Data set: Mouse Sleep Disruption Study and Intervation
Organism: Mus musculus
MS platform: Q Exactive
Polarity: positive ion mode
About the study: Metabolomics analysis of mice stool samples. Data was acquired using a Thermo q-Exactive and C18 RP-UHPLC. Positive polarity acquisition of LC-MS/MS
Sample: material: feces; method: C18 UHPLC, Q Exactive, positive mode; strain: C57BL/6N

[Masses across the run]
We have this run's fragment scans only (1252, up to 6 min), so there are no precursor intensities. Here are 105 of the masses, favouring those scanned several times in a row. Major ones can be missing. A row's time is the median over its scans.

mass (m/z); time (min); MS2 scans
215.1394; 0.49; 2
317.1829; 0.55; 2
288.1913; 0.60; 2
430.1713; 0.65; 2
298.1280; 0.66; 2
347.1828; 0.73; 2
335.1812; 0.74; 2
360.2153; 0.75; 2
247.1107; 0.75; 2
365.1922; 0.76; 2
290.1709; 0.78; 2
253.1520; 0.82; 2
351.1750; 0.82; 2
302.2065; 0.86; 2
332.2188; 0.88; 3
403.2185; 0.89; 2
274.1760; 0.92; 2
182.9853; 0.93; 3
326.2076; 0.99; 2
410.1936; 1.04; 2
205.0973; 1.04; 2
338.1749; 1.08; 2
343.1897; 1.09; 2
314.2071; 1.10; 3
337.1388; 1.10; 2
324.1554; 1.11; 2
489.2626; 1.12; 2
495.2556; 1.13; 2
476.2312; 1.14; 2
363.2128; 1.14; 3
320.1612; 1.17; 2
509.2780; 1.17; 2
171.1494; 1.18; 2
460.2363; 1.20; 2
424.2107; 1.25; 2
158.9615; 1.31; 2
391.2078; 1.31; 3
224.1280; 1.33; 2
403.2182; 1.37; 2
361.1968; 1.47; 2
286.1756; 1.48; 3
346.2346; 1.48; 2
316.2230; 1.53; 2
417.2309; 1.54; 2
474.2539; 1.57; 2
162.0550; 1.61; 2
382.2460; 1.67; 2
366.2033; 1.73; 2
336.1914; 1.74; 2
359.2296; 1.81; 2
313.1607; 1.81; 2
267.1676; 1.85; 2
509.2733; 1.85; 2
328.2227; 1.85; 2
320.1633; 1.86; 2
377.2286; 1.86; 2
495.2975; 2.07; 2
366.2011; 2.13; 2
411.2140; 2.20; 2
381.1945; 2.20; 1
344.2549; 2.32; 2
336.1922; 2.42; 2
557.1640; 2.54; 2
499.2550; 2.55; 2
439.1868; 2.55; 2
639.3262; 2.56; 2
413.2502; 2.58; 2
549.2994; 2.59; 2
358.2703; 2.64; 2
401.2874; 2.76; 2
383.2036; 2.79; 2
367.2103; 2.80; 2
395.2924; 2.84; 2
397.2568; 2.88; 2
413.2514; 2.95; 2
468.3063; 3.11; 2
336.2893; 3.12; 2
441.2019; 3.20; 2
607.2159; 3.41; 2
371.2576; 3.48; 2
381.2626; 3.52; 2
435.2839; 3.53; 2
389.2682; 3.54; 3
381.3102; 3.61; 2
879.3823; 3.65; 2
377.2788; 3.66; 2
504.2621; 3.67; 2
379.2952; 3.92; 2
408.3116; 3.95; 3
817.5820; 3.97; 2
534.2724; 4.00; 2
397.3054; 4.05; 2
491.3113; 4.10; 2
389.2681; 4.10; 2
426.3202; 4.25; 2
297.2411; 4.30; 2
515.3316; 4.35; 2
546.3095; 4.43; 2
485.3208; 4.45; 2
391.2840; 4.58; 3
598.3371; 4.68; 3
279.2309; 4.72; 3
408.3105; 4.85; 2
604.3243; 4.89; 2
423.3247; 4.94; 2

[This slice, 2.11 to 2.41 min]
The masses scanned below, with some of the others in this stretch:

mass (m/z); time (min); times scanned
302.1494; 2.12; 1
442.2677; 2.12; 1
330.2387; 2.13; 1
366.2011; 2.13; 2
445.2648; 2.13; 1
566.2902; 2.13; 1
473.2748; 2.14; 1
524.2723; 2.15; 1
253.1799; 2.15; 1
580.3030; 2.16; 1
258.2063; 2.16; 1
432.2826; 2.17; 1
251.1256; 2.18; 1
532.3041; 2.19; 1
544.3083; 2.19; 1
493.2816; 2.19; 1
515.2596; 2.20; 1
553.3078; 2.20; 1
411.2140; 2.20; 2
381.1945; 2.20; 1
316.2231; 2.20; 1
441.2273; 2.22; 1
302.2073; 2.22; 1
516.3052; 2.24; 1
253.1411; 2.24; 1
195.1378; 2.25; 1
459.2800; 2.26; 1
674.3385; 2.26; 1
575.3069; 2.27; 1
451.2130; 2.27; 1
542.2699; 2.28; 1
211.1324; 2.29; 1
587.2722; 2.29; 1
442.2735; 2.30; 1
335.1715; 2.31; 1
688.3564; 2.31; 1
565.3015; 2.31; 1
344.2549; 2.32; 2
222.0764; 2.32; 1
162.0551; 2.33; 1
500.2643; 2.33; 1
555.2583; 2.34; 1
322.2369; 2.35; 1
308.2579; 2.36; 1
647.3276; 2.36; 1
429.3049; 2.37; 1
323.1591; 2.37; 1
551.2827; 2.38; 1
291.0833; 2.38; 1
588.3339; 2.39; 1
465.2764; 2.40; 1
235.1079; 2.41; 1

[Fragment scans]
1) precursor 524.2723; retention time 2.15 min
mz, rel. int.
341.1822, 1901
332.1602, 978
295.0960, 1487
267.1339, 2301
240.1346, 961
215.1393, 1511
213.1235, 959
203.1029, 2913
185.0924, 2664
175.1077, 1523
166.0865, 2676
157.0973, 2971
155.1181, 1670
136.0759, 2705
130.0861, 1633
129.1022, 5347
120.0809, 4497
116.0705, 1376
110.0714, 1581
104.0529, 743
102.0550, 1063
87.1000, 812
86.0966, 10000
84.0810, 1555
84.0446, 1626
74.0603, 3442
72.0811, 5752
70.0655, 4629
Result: By mass alone: 116.0705 C5H10NO2+, 102.0550 C4H8NO2+, 86.0966 C5H12N+, 84.0810 C5H10N+, 84.0446 C4H6NO+, 74.0603 C3H8NO+, 72.0811 C4H10N+, 70.0655 C4H8N+.

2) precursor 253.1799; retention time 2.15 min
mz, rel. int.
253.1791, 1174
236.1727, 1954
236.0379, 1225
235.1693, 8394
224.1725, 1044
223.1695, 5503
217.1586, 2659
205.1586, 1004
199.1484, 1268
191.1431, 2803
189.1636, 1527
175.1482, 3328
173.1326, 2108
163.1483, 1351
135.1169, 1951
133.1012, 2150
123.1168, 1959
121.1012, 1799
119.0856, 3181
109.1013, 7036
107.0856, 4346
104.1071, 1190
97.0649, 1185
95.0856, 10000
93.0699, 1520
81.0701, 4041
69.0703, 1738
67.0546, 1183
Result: C15H25O3+; most likely C15H24O3 as [M+H]+. No structure assigned. Confidence 0.88.
Peak assignments: 67.0546 C5H7+; 69.0703 C5H9+; 81.0701 C6H9+; 93.0699 C7H9+; 95.0856 C7H11+; 97.0649 C6H9O+; 107.0856 C8H11+; 109.1013 C8H13+; 119.0856 C9H11+; 121.1012 C9H13+; 123.1168 C9H15+; 133.1012 C10H13+; 135.1169 C10H15+; 163.1483 C12H19+ (loss of C3H6O3); 173.1326 C13H17+; 175.1482 C13H19+ (loss of C2H6O3); 189.1636 C14H21+ (loss of CH2O2 + H2O); 191.1431 C13H19O+ (loss of C2H6O2); 199.1484 C15H19+ (loss of 3 H2O); 205.1586 C14H21O+ (loss of CH4O2); 217.1586 C15H21O+ (loss of 2 H2O); 223.1695 C14H23O2+ (loss of CH2O); 235.1693 C15H23O2+ (loss of H2O); 253.1791 C15H25O3+ (precursor)

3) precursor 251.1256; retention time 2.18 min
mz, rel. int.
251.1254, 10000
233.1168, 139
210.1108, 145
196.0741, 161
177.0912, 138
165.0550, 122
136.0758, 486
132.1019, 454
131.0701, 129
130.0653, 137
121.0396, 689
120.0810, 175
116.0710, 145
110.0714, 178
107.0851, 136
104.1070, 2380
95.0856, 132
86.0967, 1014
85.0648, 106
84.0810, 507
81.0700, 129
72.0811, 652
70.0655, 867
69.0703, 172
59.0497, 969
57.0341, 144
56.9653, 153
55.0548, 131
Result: By mass alone: 130.0653 C9H8N+, 116.0710 C5H10NO2+, 107.0851 C8H11+, 104.1070 C5H14NO+, 95.0856 C7H11+, 86.0967 C5H12N+, 84.0810 C5H10N+, 81.0700 C6H9+, 72.0811 C4H10N+, 70.0655 C4H8N+, 69.0703 C5H9+, 59.0497 C3H7O+, 57.0341 C3H5O+, 55.0548 C4H7+.

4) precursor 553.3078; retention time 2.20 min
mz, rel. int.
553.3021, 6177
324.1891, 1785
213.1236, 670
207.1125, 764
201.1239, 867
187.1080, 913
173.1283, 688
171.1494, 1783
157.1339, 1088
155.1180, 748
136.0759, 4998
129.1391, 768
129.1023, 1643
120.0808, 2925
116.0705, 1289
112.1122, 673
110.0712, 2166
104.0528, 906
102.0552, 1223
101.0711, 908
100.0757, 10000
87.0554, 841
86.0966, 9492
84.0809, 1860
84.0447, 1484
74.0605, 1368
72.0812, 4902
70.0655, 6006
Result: By mass alone: 129.1391 C7H17N2+, 116.0705 C5H10NO2+, 112.1122 C7H14N+, 102.0552 C4H8NO2+, 101.0711 C4H9N2O+, 87.0554 C3H7N2O+, 86.0966 C5H12N+, 84.0809 C5H10N+, 84.0447 C4H6NO+, 74.0605 C3H8NO+, 72.0812 C4H10N+, 70.0655 C4H8N+.

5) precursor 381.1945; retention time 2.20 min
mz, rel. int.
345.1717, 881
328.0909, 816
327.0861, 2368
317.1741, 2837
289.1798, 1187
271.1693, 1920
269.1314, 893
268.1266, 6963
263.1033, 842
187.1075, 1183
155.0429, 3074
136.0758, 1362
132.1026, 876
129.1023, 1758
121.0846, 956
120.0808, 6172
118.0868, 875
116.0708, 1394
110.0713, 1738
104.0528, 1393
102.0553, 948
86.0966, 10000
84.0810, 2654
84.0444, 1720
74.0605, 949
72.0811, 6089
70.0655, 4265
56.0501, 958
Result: Formula candidates: C19H30N2O4P+, score 0.45. By mass alone: 132.1026 C6H14NO2+, 118.0868 C5H12NO2+, 116.0708 C5H10NO2+, 102.0553 C4H8NO2+, 86.0966 C5H12N+, 84.0810 C5H10N+, 84.0444 C4H6NO+, 74.0605 C3H8NO+, 72.0811 C4H10N+, 70.0655 C4H8N+, 56.0501 C3H6N+.

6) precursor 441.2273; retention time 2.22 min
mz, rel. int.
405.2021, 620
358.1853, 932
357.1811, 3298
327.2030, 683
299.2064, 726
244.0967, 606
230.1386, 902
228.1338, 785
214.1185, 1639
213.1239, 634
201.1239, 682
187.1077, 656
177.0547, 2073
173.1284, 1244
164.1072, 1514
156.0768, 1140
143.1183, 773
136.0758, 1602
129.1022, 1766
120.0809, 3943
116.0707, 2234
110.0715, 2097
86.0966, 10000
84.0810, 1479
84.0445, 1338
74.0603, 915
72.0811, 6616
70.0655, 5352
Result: By mass alone: 116.0707 C5H10NO2+, 86.0966 C5H12N+, 84.0810 C5H10N+, 84.0445 C4H6NO+, 74.0603 C3H8NO+, 72.0811 C4H10N+, 70.0655 C4H8N+.

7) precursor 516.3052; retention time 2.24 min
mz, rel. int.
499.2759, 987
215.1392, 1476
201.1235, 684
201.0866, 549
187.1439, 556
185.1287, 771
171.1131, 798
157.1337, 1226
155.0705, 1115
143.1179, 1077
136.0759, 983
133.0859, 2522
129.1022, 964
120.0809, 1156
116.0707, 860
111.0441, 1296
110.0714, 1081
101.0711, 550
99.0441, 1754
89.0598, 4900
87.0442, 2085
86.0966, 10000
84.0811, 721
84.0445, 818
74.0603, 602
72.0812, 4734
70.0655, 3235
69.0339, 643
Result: C23H42N5O8+; most likely C23H41N5O8 as [M+H]+. No structure assigned. This scan alone may not settle the call. Confidence 0.80.
Peak assignments: 69.0339 C4H5O+; 70.0655 C4H8N+; 72.0812 C4H10N+; 74.0603 C3H8NO+; 84.0445 C4H6NO+; 84.0811 C5H10N+; 86.0966 C5H12N+; 87.0442 C4H7O2+; 89.0598 C4H9O2+; 99.0441 C5H7O2+; 101.0711 C4H9N2O+; 110.0714 C5H8N3+; 111.0441 C6H7O2+; 116.0707 C5H10NO2+; 129.1022 C6H13N2O+; 133.0859 C6H13O3+; 136.0759 C8H10NO+; 143.1179 C7H15N2O+; 155.0705 C8H11O3+; 157.1337 C8H17N2O+; 171.1131 C8H15N2O2+; 185.1287 C9H17N2O2+; 187.1439 C9H19N2O2+; 201.0866 C8H13N2O4+; 201.1235 C9H17N2O3+; 215.1392 C10H19N2O3+; 499.2759 C23H39N4O8+ (loss of NH3)

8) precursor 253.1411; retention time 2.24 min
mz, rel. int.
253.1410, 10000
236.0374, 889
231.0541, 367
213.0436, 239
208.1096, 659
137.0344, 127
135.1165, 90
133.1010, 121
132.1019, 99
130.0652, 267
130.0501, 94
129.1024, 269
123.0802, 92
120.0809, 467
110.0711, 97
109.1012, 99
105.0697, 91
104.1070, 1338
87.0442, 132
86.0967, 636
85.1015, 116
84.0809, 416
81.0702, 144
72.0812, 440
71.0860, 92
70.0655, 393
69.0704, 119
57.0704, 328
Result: By mass alone: 135.1165 C10H15+, 130.0652 C9H8N+, 109.1012 C8H13+, 104.1070 C5H14NO+, 87.0442 C4H7O2+, 86.0967 C5H12N+, 85.1015 C6H13+, 84.0809 C5H10N+, 81.0702 C6H9+, 72.0812 C4H10N+, 71.0860 C5H11+, 70.0655 C4H8N+, 69.0704 C5H9+, 57.0704 C4H9+.

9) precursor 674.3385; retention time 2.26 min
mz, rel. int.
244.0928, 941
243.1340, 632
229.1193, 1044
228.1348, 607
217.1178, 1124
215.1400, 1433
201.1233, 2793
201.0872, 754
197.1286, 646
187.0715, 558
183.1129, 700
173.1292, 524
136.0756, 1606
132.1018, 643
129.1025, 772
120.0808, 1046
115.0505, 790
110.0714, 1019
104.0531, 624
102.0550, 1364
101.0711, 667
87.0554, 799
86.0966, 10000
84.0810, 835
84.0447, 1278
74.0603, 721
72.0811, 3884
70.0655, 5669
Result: Ion formula probably C28H48N7O12+. This scan alone may not settle the call. Confidence 0.89.
Peak assignments: 70.0655 C4H8N+; 72.0811 C4H10N+; 74.0603 C3H8NO+; 84.0447 C4H6NO+; 84.0810 C5H10N+; 86.0966 C5H12N+; 87.0554 C3H7N2O+; 101.0711 C4H9N2O+; 102.0550 C4H8NO2+; 110.0714 C5H8N3+; 115.0505 C4H7N2O2+; 129.1025 C6H13N2O+; 132.1018 C6H14NO2+; 136.0756 C8H10NO+; 173.1292 C8H17N2O2+; 183.1129 C9H15N2O2+; 197.1286 C10H17N2O2+; 201.1233 C9H17N2O3+; 215.1400 C10H19N2O3+; 217.1178 C9H17N2O4+; 228.1348 C10H18N3O3+

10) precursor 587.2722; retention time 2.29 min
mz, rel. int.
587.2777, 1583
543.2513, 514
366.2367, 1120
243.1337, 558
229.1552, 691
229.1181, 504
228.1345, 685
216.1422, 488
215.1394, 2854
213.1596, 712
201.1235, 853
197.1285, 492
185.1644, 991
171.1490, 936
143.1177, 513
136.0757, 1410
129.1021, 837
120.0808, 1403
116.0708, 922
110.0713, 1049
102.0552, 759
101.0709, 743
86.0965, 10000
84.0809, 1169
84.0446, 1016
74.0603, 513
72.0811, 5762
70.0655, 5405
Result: By mass alone: 116.0708 C5H10NO2+, 102.0552 C4H8NO2+, 101.0709 C4H9N2O+, 86.0965 C5H12N+, 84.0809 C5H10N+, 84.0446 C4H6NO+, 74.0603 C3H8NO+, 72.0811 C4H10N+, 70.0655 C4H8N+.

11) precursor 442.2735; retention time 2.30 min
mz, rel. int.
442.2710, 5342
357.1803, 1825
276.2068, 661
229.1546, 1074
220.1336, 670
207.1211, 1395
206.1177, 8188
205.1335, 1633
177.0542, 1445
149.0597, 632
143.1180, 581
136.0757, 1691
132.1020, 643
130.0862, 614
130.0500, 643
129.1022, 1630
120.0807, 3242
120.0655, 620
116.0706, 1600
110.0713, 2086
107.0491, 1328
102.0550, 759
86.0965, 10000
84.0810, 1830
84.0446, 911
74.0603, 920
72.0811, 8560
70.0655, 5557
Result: C25H36N3O4+; most likely C25H35N3O4 as [M+H]+. No structure assigned. Confidence 0.82. Likely class: Phenols.
Possible structures for C25H35N3O4 [M+H]+ (probability): NCCCCN(CCCNC(=O)CCc1ccc(O)cc1)C(=O)CCc1ccc(O)cc1 (in silico) 0.09; O=C(CCc1ccc(O)cc1)NCCCCNCCCNC(=O)CCc1ccc(O)cc1 (in silico) 0.05; none of these 0.86
Peak assignments: 70.0655 C4H8N+; 72.0811 C4H10N+; 74.0603 C3H8NO+; 84.0446 C4H6NO+; 84.0810 C5H10N+; 86.0965 C5H12N+; 102.0550 C4H8NO2+; 107.0491 C7H7O+; 110.0713 C5H8N3+; 116.0706 C5H10NO2+; 129.1022 C6H13N2O+; 130.0500 C5H8NO3+; 130.0862 C6H12NO2+; 132.1020 C6H14NO2+; 136.0757 C8H10NO+; 143.1180 C7H15N2O+; 149.0597 C9H9O2+; 177.0542 C10H9O3+; 205.1335 C12H17N2O+; 206.1177 C12H16NO2+; 220.1336 C13H18NO2+; 229.1546 C11H21N2O3+; 276.2068 C16H26N3O+; 357.1803 C20H25N2O4+ (loss of C5H11N); 442.2710 C25H36N3O4+ (precursor)

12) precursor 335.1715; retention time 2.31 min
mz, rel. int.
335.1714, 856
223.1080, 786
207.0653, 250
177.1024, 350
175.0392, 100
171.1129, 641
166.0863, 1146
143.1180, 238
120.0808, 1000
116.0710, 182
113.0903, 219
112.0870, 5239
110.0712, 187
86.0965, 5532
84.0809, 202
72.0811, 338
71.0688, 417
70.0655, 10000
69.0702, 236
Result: Ion formula probably C16H23N4O4+. Confidence 0.66.
Peak assignments: 70.0655 C4H8N+; 86.0965 C5H12N+; 112.0870 C5H10N3+; 166.0863 C9H12NO2+; 171.1129 C8H15N2O2+; 223.1080 C11H15N2O3+; 335.1714 C16H23N4O4+ (precursor)

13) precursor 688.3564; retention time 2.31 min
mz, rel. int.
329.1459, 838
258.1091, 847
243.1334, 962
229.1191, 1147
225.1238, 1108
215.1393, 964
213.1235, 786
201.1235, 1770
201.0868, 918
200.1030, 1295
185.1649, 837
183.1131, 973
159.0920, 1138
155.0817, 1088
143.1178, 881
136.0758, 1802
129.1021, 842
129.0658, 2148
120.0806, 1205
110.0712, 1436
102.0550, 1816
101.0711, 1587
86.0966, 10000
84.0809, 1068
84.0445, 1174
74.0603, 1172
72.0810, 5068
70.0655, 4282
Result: By mass alone: 102.0550 C4H8NO2+, 101.0711 C4H9N2O+, 86.0966 C5H12N+, 84.0809 C5H10N+, 84.0445 C4H6NO+, 74.0603 C3H8NO+, 72.0810 C4H10N+, 70.0655 C4H8N+.

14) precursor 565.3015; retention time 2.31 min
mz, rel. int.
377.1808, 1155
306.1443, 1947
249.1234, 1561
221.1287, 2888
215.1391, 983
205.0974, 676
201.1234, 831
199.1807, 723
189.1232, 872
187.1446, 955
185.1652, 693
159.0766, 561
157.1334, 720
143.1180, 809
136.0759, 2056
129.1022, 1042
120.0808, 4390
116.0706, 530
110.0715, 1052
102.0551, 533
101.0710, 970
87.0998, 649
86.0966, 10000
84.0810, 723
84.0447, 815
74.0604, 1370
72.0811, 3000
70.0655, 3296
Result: C26H41N6O8+; most likely C26H40N6O8 as [M+H]+. No structure assigned. This scan alone may not settle the call. Confidence 0.80.
Peak assignments: 70.0655 C4H8N+; 72.0811 C4H10N+; 74.0604 C3H8NO+; 84.0447 C4H6NO+; 84.0810 C5H10N+; 86.0966 C5H12N+; 101.0710 C4H9N2O+; 102.0551 C4H8NO2+; 110.0715 C5H8N3+; 116.0706 C5H10NO2+; 129.1022 C6H13N2O+; 136.0759 C8H10NO+; 143.1180 C7H15N2O+; 157.1334 C8H17N2O+; 159.0766 C6H11N2O3+; 185.1652 C10H21N2O+; 187.1446 C9H19N2O2+; 189.1232 C8H17N2O3+; 199.1807 C11H23N2O+; 201.1234 C9H17N2O3+; 205.0974 C11H13N2O2+; 215.1391 C10H19N2O3+; 221.1287 C12H17N2O2+; 249.1234 C13H17N2O3+; 306.1443 C15H20N3O4+

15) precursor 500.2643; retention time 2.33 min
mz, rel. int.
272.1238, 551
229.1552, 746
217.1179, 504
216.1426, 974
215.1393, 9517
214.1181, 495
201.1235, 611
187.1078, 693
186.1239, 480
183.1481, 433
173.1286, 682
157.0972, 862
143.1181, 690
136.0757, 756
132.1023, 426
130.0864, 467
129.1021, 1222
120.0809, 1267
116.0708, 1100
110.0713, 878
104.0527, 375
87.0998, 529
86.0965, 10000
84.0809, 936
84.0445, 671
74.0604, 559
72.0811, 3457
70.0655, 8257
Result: By mass alone: 116.0708 C5H10NO2+, 86.0965 C5H12N+, 84.0809 C5H10N+, 84.0445 C4H6NO+, 74.0604 C3H8NO+, 72.0811 C4H10N+, 70.0655 C4H8N+.

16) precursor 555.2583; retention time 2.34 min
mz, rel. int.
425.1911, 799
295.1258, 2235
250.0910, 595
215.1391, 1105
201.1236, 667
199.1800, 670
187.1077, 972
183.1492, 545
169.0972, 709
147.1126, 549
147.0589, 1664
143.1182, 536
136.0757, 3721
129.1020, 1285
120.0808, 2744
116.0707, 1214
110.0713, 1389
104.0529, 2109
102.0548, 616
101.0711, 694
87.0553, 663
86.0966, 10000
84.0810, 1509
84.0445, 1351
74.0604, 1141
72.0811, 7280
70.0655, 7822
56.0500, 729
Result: By mass alone: 116.0707 C5H10NO2+, 102.0548 C4H8NO2+, 101.0711 C4H9N2O+, 87.0553 C3H7N2O+, 86.0966 C5H12N+, 84.0810 C5H10N+, 84.0445 C4H6NO+, 74.0604 C3H8NO+, 72.0811 C4H10N+, 70.0655 C4H8N+, 56.0500 C3H6N+.

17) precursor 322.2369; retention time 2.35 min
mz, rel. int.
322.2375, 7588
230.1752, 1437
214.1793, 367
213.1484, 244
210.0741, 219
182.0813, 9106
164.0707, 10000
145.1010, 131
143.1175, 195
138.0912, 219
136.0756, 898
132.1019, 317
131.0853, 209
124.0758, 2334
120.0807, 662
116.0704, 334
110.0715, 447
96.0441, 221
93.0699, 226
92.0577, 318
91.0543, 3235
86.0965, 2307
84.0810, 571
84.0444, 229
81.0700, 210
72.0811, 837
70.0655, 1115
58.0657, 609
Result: C19H32NO3+; most likely C19H32NO3 as [M]+. No structure assigned. Confidence 0.70.
Possible structures for C19H32NO3 [M]+ (probability): C[N+](C)(CCCCCCCCC(O)C(=O)O)Cc1ccccc1 (in silico) 0.20; none of these 0.80
Peak assignments: 58.0657 C3H8N+; 70.0655 C4H8N+; 72.0811 C4H10N+; 84.0810 C5H10N+; 86.0965 C5H12N+; 91.0543 C7H7+; 124.0758 C7H10NO+; 136.0756 C8H10NO+; 164.0707 C9H10NO2+; 182.0813 C9H12NO3+; 230.1752 C12H24NO3+ (loss of C7H8); 322.2375 C19H32NO3+ (precursor)

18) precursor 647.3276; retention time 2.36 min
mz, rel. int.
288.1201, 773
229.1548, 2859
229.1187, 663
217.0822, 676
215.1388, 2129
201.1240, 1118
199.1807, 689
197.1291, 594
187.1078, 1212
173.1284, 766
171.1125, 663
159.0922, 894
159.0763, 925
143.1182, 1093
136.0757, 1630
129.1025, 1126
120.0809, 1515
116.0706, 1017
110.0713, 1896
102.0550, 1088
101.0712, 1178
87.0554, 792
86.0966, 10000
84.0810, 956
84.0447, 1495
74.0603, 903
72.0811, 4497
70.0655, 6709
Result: By mass alone: 116.0706 C5H10NO2+, 102.0550 C4H8NO2+, 101.0712 C4H9N2O+, 87.0554 C3H7N2O+, 86.0966 C5H12N+, 84.0810 C5H10N+, 84.0447 C4H6NO+, 74.0603 C3H8NO+, 72.0811 C4H10N+, 70.0655 C4H8N+.

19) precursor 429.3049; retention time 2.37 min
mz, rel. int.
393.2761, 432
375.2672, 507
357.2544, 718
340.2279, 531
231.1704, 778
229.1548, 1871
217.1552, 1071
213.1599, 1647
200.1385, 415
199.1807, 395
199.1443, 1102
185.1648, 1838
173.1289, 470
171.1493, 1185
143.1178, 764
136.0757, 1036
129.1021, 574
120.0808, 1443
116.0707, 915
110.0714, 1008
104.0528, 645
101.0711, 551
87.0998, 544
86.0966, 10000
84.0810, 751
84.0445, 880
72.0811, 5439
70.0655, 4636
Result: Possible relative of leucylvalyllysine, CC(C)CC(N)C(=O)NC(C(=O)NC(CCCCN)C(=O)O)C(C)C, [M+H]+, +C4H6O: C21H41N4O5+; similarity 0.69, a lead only. By mass alone: 116.0707 C5H10NO2+, 101.0711 C4H9N2O+, 86.0966 C5H12N+, 84.0810 C5H10N+, 84.0445 C4H6NO+, 72.0811 C4H10N+, 70.0655 C4H8N+.

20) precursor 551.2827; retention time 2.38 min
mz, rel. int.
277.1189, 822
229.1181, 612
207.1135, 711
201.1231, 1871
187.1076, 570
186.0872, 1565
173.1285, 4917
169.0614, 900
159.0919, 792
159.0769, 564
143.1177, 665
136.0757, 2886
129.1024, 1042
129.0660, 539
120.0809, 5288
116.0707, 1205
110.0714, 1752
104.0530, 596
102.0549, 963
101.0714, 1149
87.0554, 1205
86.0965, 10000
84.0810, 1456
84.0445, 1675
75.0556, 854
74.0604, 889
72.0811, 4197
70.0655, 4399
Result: Ion formula probably C25H39N6O8+. Confidence 0.69.
Peak assignments: 70.0655 C4H8N+; 72.0811 C4H10N+; 74.0604 C3H8NO+; 75.0556 C2H7N2O+; 84.0445 C4H6NO+; 84.0810 C5H10N+; 86.0965 C5H12N+; 87.0554 C3H7N2O+; 101.0714 C4H9N2O+; 102.0549 C4H8NO2+; 110.0714 C5H8N3+; 116.0707 C5H10NO2+; 129.0660 C5H9N2O2+; 129.1024 C6H13N2O+; 136.0757 C8H10NO+; 143.1177 C7H15N2O+; 159.0769 C6H11N2O3+; 159.0919 C10H11N2+; 169.0614 C7H9N2O3+; 173.1285 C8H17N2O2+; 186.0872 C7H12N3O3+; 187.1076 C8H15N2O3+; 201.1231 C9H17N2O3+; 207.1135 C11H15N2O2+

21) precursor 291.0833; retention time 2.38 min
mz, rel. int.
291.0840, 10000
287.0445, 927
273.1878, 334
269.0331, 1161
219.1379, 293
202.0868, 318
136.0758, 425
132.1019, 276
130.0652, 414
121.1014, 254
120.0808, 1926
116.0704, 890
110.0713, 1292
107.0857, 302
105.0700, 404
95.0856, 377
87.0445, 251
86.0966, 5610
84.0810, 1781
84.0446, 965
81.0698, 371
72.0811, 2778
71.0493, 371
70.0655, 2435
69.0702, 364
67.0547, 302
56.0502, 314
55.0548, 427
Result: Formula candidates: C10H15N2O8+, score 0.17. By mass alone: 130.0652 C9H8N+, 116.0704 C5H10NO2+, 107.0857 C8H11+, 105.0700 C8H9+, 95.0856 C7H11+, 86.0966 C5H12N+, 84.0810 C5H10N+, 84.0446 C4H6NO+, 81.0698 C6H9+, 72.0811 C4H10N+, 70.0655 C4H8N+, 69.0702 C5H9+, 67.0547 C5H7+, 56.0502 C3H6N+, 55.0548 C4H7+.

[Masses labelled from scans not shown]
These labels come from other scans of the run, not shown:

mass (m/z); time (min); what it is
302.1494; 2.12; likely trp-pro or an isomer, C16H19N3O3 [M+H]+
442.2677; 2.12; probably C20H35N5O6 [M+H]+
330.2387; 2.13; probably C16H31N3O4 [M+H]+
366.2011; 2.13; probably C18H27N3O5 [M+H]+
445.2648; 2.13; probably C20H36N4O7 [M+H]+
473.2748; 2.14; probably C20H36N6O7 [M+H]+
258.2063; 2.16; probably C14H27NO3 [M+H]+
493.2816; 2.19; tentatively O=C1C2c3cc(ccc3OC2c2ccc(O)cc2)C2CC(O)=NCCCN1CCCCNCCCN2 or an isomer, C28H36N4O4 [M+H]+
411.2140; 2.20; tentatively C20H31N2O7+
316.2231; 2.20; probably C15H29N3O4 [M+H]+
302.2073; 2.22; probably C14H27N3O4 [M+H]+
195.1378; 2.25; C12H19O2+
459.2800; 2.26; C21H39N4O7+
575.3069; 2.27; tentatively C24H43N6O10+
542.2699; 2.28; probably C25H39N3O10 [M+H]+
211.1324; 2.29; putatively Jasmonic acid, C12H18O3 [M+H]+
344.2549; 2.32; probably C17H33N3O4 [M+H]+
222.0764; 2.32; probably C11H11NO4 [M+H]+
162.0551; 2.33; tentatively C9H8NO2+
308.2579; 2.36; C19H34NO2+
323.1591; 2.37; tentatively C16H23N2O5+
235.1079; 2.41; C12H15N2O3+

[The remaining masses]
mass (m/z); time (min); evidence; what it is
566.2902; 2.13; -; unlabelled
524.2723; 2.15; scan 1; unlabelled
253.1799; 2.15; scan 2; probably C15H24O3 [M+H]+
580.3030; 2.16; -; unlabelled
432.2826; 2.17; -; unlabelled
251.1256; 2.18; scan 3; unlabelled
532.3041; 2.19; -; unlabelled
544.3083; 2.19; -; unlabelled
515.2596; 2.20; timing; probably [M+Na]+ of the molecule that gives 493.2816 (C28H36N4O4)
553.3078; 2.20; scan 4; unlabelled
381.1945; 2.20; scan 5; unlabelled
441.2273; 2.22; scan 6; unlabelled
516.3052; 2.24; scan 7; probably C23H41N5O8 [M+H]+
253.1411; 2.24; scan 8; unlabelled
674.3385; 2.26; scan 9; tentatively C28H48N7O12+
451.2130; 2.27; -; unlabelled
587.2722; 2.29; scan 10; unlabelled
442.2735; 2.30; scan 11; probably C25H35N3O4 [M+H]+
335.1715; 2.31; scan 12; tentatively C16H23N4O4+
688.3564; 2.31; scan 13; unlabelled
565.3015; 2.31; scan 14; probably C26H40N6O8 [M+H]+
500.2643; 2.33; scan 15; unlabelled
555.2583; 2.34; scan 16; unlabelled
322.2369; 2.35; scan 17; probably C19H32NO3 [M]+
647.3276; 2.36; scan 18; unlabelled
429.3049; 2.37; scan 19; unlabelled
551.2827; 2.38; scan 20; tentatively C25H39N6O8+
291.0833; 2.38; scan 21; unlabelled
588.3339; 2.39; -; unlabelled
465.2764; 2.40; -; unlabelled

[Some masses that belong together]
- At 2.19 min, 2 masses probably come from one molecule, tentatively O=C1C2c3cc(ccc3OC2c2ccc(O)cc2)C2CC(O)=NCCCN1CCCCNCCCN2 or an isomer (C28H36N4O4): 493.2816 [M+H]+ and 515.2596 [M+Na]+.